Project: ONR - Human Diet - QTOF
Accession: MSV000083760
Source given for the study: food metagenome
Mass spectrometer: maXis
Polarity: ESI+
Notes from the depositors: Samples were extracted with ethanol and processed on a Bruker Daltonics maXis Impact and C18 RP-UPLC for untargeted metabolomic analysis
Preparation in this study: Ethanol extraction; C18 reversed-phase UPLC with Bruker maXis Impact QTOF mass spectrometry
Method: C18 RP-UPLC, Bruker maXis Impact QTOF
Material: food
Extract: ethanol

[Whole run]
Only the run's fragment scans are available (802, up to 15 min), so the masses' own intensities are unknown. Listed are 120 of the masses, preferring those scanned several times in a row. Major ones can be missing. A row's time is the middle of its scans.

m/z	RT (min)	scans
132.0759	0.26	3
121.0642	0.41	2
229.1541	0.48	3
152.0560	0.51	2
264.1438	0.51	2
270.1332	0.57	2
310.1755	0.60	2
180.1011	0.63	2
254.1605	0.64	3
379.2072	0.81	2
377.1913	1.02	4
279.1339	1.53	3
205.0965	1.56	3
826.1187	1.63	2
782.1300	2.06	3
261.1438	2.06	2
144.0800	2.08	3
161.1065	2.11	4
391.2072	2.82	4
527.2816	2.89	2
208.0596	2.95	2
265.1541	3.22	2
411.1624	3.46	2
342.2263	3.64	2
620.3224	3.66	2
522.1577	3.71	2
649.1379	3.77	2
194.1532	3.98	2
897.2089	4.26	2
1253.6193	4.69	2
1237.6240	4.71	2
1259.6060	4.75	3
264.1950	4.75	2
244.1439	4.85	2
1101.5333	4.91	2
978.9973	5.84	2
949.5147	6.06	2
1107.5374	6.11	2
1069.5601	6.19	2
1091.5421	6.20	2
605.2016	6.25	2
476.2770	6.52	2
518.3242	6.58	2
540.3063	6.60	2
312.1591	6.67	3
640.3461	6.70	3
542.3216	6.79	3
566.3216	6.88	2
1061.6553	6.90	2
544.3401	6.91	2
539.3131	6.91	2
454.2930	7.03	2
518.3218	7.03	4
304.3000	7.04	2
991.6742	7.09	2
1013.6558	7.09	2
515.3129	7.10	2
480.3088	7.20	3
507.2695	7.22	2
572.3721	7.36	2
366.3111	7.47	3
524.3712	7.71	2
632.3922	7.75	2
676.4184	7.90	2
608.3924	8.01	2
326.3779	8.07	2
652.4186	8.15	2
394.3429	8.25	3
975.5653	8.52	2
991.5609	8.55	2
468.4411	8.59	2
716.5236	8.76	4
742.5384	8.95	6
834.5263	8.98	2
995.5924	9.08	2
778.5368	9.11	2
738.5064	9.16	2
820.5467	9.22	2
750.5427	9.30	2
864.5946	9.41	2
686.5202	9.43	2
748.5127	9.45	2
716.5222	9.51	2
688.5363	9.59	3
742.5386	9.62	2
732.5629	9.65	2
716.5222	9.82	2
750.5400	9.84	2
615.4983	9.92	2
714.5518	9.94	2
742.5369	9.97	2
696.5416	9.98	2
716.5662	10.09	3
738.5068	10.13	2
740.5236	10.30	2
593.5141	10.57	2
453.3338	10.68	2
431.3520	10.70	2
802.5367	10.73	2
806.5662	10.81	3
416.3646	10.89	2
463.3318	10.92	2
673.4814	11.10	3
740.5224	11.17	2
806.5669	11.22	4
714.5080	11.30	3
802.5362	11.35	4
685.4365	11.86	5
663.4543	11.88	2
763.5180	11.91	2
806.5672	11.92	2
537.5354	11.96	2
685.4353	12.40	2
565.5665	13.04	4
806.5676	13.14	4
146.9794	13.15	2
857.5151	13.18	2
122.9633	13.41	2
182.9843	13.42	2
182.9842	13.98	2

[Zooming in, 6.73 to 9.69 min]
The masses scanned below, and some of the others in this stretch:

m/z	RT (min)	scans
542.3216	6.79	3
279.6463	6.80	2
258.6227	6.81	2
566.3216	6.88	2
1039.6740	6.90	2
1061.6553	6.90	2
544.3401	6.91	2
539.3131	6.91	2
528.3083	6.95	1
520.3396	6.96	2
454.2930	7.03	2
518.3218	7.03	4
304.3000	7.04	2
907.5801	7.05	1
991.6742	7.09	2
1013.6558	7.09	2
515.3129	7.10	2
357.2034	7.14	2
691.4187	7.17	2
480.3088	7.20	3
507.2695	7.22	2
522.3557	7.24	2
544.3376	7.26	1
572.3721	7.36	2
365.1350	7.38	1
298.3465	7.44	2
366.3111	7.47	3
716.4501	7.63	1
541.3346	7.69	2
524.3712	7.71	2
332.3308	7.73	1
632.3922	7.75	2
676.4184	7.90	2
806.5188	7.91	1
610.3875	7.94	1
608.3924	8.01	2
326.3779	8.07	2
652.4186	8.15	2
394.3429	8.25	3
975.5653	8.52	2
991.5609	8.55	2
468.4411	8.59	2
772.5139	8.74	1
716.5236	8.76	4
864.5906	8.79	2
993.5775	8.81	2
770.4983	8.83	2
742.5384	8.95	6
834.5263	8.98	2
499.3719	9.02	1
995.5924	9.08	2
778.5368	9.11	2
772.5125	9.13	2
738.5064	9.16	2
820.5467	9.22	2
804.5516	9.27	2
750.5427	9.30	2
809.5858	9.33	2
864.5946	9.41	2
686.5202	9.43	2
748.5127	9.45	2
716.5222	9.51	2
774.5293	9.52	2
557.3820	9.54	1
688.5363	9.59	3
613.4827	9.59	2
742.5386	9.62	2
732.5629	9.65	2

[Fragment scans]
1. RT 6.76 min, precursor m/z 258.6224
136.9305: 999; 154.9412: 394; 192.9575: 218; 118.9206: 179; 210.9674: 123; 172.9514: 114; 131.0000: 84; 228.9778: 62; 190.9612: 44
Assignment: Likely inorganic or metal-containing ion.

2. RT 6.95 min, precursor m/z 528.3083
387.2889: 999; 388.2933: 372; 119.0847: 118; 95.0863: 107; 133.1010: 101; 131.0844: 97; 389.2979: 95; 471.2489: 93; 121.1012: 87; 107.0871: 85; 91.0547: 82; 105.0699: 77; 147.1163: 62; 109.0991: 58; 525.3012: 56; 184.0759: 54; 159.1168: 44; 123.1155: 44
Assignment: The ion is C27H47NO7P+. Class: Glycerophospholipids.
Peak assignments: 91.0547 C7H7+; 95.0863 C7H11+; 105.0699 C8H9+; 119.0847 C9H11+; 121.1012 C9H13+; 123.1155 C9H15+; 131.0844 C10H11+; 133.1010 C10H13+; 147.1163 C11H15+; 159.1168 C12H15+; 184.0759 C12H10NO+; 387.2889 C25H39O3+ loss of C2H8NO4P; 471.2489 C24H40O7P+ loss of C3H7N

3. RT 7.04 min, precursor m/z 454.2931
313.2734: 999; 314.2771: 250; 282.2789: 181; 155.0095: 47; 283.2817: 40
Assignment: lysophosphatidylethanolamine; LPE 16:0; C21H44NO7P; [M+H]+.
Peak assignments: 155.0095 C3H8O5P+; 282.2789 C18H36NO+ loss of C3H9O6P; 313.2734 C19H37O3+ loss of C2H8NO4P

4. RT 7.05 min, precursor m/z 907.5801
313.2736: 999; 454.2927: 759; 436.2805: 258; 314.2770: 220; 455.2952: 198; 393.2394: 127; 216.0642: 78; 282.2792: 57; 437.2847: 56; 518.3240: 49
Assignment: Comes out with scan 3, and the two masses fit one molecule, C21H44NO7P, as [M+H]+ there and [2M+H]+ here. That would make the ion C42H89N2O14P2+.
Peak assignments: 216.0642 C12H10NO3+; 282.2792 C18H36NO+

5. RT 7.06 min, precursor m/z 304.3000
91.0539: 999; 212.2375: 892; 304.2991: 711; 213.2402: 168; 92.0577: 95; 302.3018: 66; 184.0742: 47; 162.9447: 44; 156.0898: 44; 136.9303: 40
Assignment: [M]+ of C21H38N; probably Benzododecinium, CCCCCCCCCCCC[N+](C)(C)Cc1ccccc1 or a near isomer. Class: Benzene and substituted derivatives. A better scan would help confirm this.
Peak assignments: 91.0539 C7H7+; 212.2375 C14H30N+ loss of C7H8; 304.2991 precursor

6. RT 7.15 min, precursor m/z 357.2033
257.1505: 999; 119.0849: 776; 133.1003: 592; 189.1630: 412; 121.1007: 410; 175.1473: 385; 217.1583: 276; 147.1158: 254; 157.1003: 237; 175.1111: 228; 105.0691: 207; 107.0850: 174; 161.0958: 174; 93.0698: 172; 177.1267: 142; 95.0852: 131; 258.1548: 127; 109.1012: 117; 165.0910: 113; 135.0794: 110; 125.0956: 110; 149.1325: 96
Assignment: Likely formula C20H30O4 ([M+Na]+, ion C20H30NaO4+).
Structure candidates for C20H30O4 [M+Na]+, most likely first: Crispanone, CC=C(C)C(=O)OC1C=C(C)CCC2(O)C(C(C)C)CC(=O)C12C (0.18); Lapidine, CC=C(C)C(=O)OC1CC(C)=CC(=O)C2(C)CCC(O)(C(C)C)C12 (0.09); none of these (0.73)
Peak assignments: 93.0698 C7H9+; 95.0852 C7H11+; 105.0691 C8H9+; 107.0850 C8H11+; 109.1012 C8H13+; 119.0849 C9H11+; 121.1007 C9H13+; 125.0956 C8H13O+; 133.1003 C10H13+; 135.0794 C9H11O+; 147.1158 C11H15+; 149.1325 C11H17+; 157.1003 C12H13+; 161.0958 C11H13O+ loss of C9H17NaO3; 165.0910 C10H13O2+ loss of C10H17NaO2; 175.1111 C12H15O+ loss of C8H15NaO3; 175.1473 C13H19+ loss of C7H11NaO4; 177.1267 C12H17O+ loss of C8H13NaO3; 189.1630 C14H21+ loss of C6H9NaO4; 217.1583 C15H21O+ loss of C5H9NaO3; 257.1505 C15H22NaO2+ loss of C5H8O2

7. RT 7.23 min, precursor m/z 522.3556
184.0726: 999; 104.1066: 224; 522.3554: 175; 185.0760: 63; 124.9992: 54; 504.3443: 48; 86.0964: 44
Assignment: lysophosphatidylcholine; LPC 18:1; C26H52NO7P; [M+H]+.
Peak assignments: 86.0964 C5H12N+; 104.1066 C5H14NO+; 124.9992 C2H6O4P+; 184.0726 C5H15NO4P+; 504.3443 C26H51NO6P+ loss of H2O; 522.3554 precursor

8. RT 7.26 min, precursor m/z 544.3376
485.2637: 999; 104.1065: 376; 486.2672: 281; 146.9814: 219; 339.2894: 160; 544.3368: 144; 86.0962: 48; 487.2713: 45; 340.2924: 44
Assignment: Appears at about the same time as scan 7, and together they fit one molecule, C26H52NO7P, as [M+H]+ there and [M+Na]+ here. Tentative: LPC 18:1 (C26H52NO7P, [M+Na]+). Compound class: lysophosphatidylcholine.
Peak assignments: 86.0962 C5H12N+; 104.1065 C5H14NO+; 146.9814 C2H5NaO4P+; 339.2894 C21H39O3+; 485.2637 C23H43NaO7P+ loss of C3H9N; 544.3368 precursor

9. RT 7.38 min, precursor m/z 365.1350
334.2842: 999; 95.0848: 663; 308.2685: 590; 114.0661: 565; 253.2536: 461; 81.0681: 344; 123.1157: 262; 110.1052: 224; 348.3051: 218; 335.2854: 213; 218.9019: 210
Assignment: Low-mass fragments fit 123.1157 C9H15+, 95.0848 C7H11+.

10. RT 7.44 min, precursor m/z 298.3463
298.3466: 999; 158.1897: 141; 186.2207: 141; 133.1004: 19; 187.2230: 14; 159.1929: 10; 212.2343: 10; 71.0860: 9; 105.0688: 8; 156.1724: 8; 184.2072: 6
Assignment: The ion is C20H44N+. Class: Organonitrogen compounds.
Peak assignments: 71.0860 C5H11+; 158.1897 C10H24N+ loss of C10H20; 186.2207 C12H28N+ loss of C8H16; 298.3466 precursor

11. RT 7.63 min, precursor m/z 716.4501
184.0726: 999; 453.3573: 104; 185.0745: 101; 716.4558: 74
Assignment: Probably PS 31:3, C37H66NO10P, as [M+H]+.
Peak assignments: 184.0726 C5H15NO4P+; 453.3573 C27H49O5+

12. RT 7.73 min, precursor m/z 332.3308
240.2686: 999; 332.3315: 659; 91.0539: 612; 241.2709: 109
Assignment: [M]+ of C23H42N: Benzyl-dimethyl-tetradecylammonium, CCCCCCCCCCCCCC[N+](C)(C)Cc1ccccc1, or an isomer much like it. Class: Benzene and substituted derivatives.
Peak assignments: 91.0539 C7H7+; 240.2686 C16H34N+ loss of C7H8; 332.3315 precursor

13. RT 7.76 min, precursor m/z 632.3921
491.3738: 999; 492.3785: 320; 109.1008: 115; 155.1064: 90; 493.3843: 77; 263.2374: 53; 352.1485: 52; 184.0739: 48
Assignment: The ion is C32H59NO9P+. Class: Glycerophospholipids.
Peak assignments: 109.1008 C8H13+; 155.1064 C9H15O2+; 263.2374 C18H31O+; 352.1485 C14H27NO7P+; 491.3738 C30H51O5+ loss of C2H8NO4P

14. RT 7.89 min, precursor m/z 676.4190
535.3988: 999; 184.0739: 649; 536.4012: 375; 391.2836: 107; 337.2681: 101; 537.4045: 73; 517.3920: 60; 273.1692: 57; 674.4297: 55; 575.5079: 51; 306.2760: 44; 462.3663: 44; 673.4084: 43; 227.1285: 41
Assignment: The ion is C34H63NO10P+. Class: Glycerophospholipids.
Peak assignments: 273.1692 C14H25O5+; 306.2760 C20H36NO+; 391.2836 C24H39O4+; 462.3663 C25H53NO4P+; 535.3988 C32H55O6+ loss of C2H8NO4P

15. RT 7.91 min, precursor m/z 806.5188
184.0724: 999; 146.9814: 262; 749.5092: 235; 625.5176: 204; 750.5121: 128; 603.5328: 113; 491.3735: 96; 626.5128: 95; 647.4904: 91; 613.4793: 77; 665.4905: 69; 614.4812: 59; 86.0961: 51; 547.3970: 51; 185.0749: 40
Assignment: Ion formula probably C41H77NO12P+. Class: Glycerophospholipids.
Peak assignments: 86.0961 C5H12N+; 184.0724 C5H15NO4P+; 491.3735 C30H51O5+; 547.3970 C33H55O6+; 603.5328 C39H71O4+; 665.4905 C39H70O6P+ loss of C2H7NO6

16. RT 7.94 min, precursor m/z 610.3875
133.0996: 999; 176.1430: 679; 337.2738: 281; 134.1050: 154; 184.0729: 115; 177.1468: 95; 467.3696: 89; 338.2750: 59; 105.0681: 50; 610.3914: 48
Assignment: Ion formula probably C30H59NO9P+. The selected precursor is its M+2 isotope peak.

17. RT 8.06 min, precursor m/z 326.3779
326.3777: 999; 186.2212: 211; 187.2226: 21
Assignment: [M]+ of C22H48N: Didecyl-dimethylammonium, CCCCCCCCCC[N+](C)(C)CCCCCCCCCC, or an isomer much like it. Class: Organonitrogen compounds.
Peak assignments: 186.2212 C12H28N+ loss of C10H20; 326.3777 precursor

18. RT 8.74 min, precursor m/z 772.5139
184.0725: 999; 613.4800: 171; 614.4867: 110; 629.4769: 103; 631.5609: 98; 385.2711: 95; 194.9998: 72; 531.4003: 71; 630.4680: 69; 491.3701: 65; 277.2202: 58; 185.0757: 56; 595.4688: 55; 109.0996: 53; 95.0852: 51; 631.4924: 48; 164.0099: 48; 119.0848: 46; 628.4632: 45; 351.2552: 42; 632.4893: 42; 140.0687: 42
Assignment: Probably PS 35:3, C41H74NO10P, as [M+H]+.
Peak assignments: 95.0852 C7H11+; 109.0996 C8H13+; 119.0848 C9H11+; 164.0099 C4H7NO4P+; 184.0725 C5H15NO4P+; 491.3701 C30H51O5+; 531.4003 C33H55O5+; 614.4867 C35H69NO5P+ loss of C6H6O5; 631.4924 C39H67O6+ loss of C2H8NO4P

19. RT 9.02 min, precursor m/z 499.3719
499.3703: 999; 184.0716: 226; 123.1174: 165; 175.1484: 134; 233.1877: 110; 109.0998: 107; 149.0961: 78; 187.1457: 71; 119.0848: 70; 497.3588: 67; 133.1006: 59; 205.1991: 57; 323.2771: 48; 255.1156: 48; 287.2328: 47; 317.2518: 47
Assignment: Low-mass fragments fit 149.0961 C10H13O+, 133.1006 C10H13+, 123.1174 C9H15+, 119.0848 C9H11+.

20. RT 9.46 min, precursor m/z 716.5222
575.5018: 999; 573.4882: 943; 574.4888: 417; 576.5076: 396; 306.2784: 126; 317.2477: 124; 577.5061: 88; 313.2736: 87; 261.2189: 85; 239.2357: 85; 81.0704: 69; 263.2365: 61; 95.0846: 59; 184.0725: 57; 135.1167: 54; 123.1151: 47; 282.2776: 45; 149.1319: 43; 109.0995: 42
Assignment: The ion is C39H75NO8P+. Class: Glycerophospholipids.
Peak assignments: 81.0704 C6H9+; 95.0846 C7H11+; 135.1167 C10H15+; 149.1319 C11H17+; 184.0725 C5H15NO4P+; 239.2357 C16H31O+; 261.2189 C18H29O+; 263.2365 C18H31O+; 282.2776 C18H36NO+; 306.2784 C20H36NO+; 313.2736 C19H37O3+; 317.2477 C21H33O2+; 573.4882 C37H65O4+; 575.5018 C37H67O4+ loss of C2H8NO4P

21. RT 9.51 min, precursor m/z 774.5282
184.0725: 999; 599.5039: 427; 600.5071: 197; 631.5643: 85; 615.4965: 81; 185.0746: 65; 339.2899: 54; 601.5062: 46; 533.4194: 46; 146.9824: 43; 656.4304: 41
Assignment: Likely formula C41H76NO10P ([M+H]+, ion C41H77NO10P+). Class: Glycerophospholipids.
Peak assignments: 184.0725 C5H15NO4P+; 533.4194 C33H57O5+; 599.5039 C39H67O4+; 615.4965 C39H67O5+

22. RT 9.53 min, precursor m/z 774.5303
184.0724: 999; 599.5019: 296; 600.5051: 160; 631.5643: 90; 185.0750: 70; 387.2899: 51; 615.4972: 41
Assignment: Likely formula C41H76NO10P ([M+H]+, ion C41H77NO10P+). Class: Glycerophospholipids.
Peak assignments: 184.0724 C5H15NO4P+; 599.5019 C39H67O4+; 600.5051 C35H71NO4P+ loss of C6H6O6; 615.4972 C39H67O5+

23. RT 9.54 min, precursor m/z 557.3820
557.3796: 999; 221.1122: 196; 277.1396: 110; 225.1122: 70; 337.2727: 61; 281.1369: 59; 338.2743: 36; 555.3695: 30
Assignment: Likely formula C32H54O6 ([M+Na]+, ion C32H54NaO6+).
Peak assignments: 225.1122 C12H17O4+; 277.1396 C14H22NaO4+; 281.1369 C15H21O5+; 337.2727 C21H37O3+; 557.3796 precursor

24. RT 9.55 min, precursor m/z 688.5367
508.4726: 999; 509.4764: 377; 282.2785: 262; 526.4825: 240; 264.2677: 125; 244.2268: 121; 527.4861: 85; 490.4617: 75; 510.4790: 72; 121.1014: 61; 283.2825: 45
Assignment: A weak lead: HexCer 32:1;O3, C38H73NO9, [M+H]+.
Peak assignments: 121.1014 C9H13+; 244.2268 C14H30NO2+; 264.2677 C18H34N+; 282.2785 C18H36NO+; 490.4617 C32H60NO2+ loss of C6H14O7; 508.4726 C32H62NO3+ loss of C6H12O6; 526.4825 C32H64NO4+ loss of C6H10O5

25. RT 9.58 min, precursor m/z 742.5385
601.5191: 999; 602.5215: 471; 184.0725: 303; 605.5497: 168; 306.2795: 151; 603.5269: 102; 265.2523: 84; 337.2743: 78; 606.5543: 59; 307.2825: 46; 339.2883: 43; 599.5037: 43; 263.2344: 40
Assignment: The ion is C41H77NO8P+. Class: Glycerophospholipids.
Peak assignments: 184.0725 C5H15NO4P+; 263.2344 C18H31O+; 265.2523 C18H33O+; 306.2795 C20H36NO+; 339.2883 C21H39O3+; 599.5037 C39H67O4+; 601.5191 C39H69O4+ loss of C2H8NO4P; 605.5497 C39H73O4+ loss of C2H4NO4P

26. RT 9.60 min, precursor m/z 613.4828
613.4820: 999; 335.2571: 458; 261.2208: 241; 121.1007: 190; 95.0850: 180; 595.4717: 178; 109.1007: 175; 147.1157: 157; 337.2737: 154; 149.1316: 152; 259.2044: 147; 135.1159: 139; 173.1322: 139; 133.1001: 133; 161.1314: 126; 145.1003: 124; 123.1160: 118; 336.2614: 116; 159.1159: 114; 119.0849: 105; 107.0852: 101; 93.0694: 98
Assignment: Likely formula C39H64O5 ([M+H]+, ion C39H65O5+). Class: Glycerolipids.
Peak assignments: 93.0694 C7H9+; 95.0850 C7H11+; 107.0852 C8H11+; 109.1007 C8H13+; 119.0849 C9H11+; 121.1007 C9H13+; 123.1160 C9H15+; 133.1001 C10H13+; 135.1159 C10H15+; 145.1003 C11H13+; 147.1157 C11H15+; 149.1316 C11H17+; 159.1159 C12H15+; 161.1314 C12H17+; 173.1322 C13H17+; 259.2044 C18H27O+; 261.2208 C18H29O+; 335.2571 C21H35O3+; 337.2737 C21H37O3+; 595.4717 C39H63O4+ loss of H2O; 613.4820 precursor

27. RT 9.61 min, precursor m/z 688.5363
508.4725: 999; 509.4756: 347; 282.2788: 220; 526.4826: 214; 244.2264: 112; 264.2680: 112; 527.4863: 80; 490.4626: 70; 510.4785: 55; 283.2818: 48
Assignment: A weak lead: HexCer 32:1;O3, C38H73NO9, [M+H]+.
Peak assignments: 244.2264 C14H30NO2+; 264.2680 C18H34N+; 282.2788 C18H36NO+; 490.4626 C32H60NO2+ loss of C6H14O7; 508.4725 C32H62NO3+ loss of C6H12O6; 526.4826 C32H64NO4+ loss of C6H10O5

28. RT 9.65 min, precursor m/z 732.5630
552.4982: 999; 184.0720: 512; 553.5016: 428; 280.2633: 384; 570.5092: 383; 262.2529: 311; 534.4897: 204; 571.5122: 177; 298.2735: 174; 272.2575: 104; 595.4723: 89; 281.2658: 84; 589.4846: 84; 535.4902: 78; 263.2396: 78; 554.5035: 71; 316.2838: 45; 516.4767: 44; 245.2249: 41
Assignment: Losses from the precursor: C6H10O5 to 570.5092, C6H12O6 to 552.4982.

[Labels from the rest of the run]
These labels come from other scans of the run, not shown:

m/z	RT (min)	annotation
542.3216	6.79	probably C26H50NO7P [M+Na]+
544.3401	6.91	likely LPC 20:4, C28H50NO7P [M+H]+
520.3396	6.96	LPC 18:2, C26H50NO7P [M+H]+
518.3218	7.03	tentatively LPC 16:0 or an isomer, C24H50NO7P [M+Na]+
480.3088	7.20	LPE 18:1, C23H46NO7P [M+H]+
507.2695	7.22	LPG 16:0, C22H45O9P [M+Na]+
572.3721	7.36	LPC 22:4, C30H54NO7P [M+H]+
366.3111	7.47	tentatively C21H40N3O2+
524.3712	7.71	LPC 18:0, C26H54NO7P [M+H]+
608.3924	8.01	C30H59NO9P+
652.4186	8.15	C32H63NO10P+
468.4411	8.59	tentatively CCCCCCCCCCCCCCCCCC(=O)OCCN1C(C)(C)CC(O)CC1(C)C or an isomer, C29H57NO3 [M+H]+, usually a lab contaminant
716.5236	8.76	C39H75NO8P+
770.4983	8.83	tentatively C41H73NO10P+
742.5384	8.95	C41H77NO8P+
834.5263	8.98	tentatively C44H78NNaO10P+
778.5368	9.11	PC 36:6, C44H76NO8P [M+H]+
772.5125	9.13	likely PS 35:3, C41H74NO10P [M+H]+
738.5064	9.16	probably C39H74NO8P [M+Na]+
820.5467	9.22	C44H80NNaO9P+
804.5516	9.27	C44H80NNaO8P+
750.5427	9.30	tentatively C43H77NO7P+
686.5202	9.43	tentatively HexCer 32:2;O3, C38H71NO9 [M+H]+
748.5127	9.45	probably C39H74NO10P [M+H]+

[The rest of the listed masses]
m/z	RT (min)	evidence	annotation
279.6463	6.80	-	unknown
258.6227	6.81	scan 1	probably an inorganic or metal-containing ion
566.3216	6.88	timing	probably [M+Na]+ of the molecule that gives 544.3401 (likely LPC 20:4)
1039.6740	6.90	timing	probably [2M+H]+ of the molecule that gives 520.3396 (LPC 18:2)
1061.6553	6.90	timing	probably [2M+Na]+ of the molecule that gives 520.3396 (LPC 18:2)
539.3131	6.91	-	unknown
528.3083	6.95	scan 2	C27H47NO7P+
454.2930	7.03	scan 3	LPE 16:0, C21H44NO7P [M+H]+
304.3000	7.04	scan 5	likely Benzododecinium or an isomer, C21H38N [M]+, usually a lab contaminant
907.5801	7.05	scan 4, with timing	probably [2M+H]+ of the molecule that gives 454.2930 (LPE 16:0)
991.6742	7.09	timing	probably [2M+H]+ of the molecule that gives 518.3218 (tentatively LPC 16:0 or an isomer)
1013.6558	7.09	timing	probably [2M+Na]+ of the molecule that gives 518.3218 (tentatively LPC 16:0 or an isomer)
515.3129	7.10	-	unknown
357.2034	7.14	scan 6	probably C20H30O4 [M+Na]+
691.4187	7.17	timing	probably [2M+Na]+ of the molecule that gives 357.2034 (C20H30O4)
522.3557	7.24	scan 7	LPC 18:1, C26H52NO7P [M+H]+
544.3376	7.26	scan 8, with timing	probably [M+Na]+ of the molecule that gives 522.3557 (LPC 18:1)
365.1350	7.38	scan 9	unknown
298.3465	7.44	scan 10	C20H44N+
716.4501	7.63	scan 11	likely PS 31:3, C37H66NO10P [M+H]+
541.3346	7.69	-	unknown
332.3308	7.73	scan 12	Benzyl-dimethyl-tetradecylammonium or an isomer, C23H42N [M]+, usually a lab contaminant
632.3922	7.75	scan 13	C32H59NO9P+
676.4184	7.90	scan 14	C34H63NO10P+
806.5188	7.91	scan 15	tentatively C41H77NO12P+
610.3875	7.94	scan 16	perhaps an isotope peak of C30H59NO9P+
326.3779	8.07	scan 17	Didecyl-dimethylammonium or an isomer, C22H48N [M]+, usually a lab contaminant
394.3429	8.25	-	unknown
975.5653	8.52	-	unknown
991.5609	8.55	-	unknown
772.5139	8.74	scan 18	likely PS 35:3, C41H74NO10P [M+H]+
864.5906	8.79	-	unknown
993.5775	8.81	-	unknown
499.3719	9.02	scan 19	unknown
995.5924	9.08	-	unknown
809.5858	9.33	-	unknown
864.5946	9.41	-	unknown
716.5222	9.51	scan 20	C39H75NO8P+
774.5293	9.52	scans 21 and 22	probably C41H76NO10P [M+H]+
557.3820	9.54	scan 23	probably C32H54O6 [M+Na]+
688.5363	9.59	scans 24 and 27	tentatively HexCer 32:1;O3, C38H73NO9 [M+H]+
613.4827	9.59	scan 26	probably C39H64O5 [M+H]+
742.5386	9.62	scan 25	C41H77NO8P+
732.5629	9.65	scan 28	unknown

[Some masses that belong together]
- At 6.91 min, 2 masses probably come from one molecule, likely LPC 20:4 (C28H50NO7P): 544.3401 [M+H]+ and 566.3216 [M+Na]+.
- At 6.96 min, 3 masses probably come from one molecule, LPC 18:2 (C26H50NO7P): 520.3396 [M+H]+, 1039.6740 [2M+H]+ and 1061.6553 [2M+Na]+.
- At 7.03 min, 2 masses probably come from one molecule, LPE 16:0 (C21H44NO7P): 454.2930 [M+H]+ and 907.5801 [2M+H]+.
- At 7.03 min, 3 masses probably come from one molecule, tentatively LPC 16:0 or an isomer (C24H50NO7P): 518.3218 [M+Na]+, 991.6742 [2M+H]+ and 1013.6558 [2M+Na]+.
- At 7.14 min, 2 masses probably come from one molecule, C20H30O4: 357.2034 [M+Na]+ and 691.4187 [2M+Na]+.
- At 7.24 min, 2 masses probably come from one molecule, LPC 18:1 (C26H52NO7P): 522.3557 [M+H]+ and 544.3376 [M+Na]+.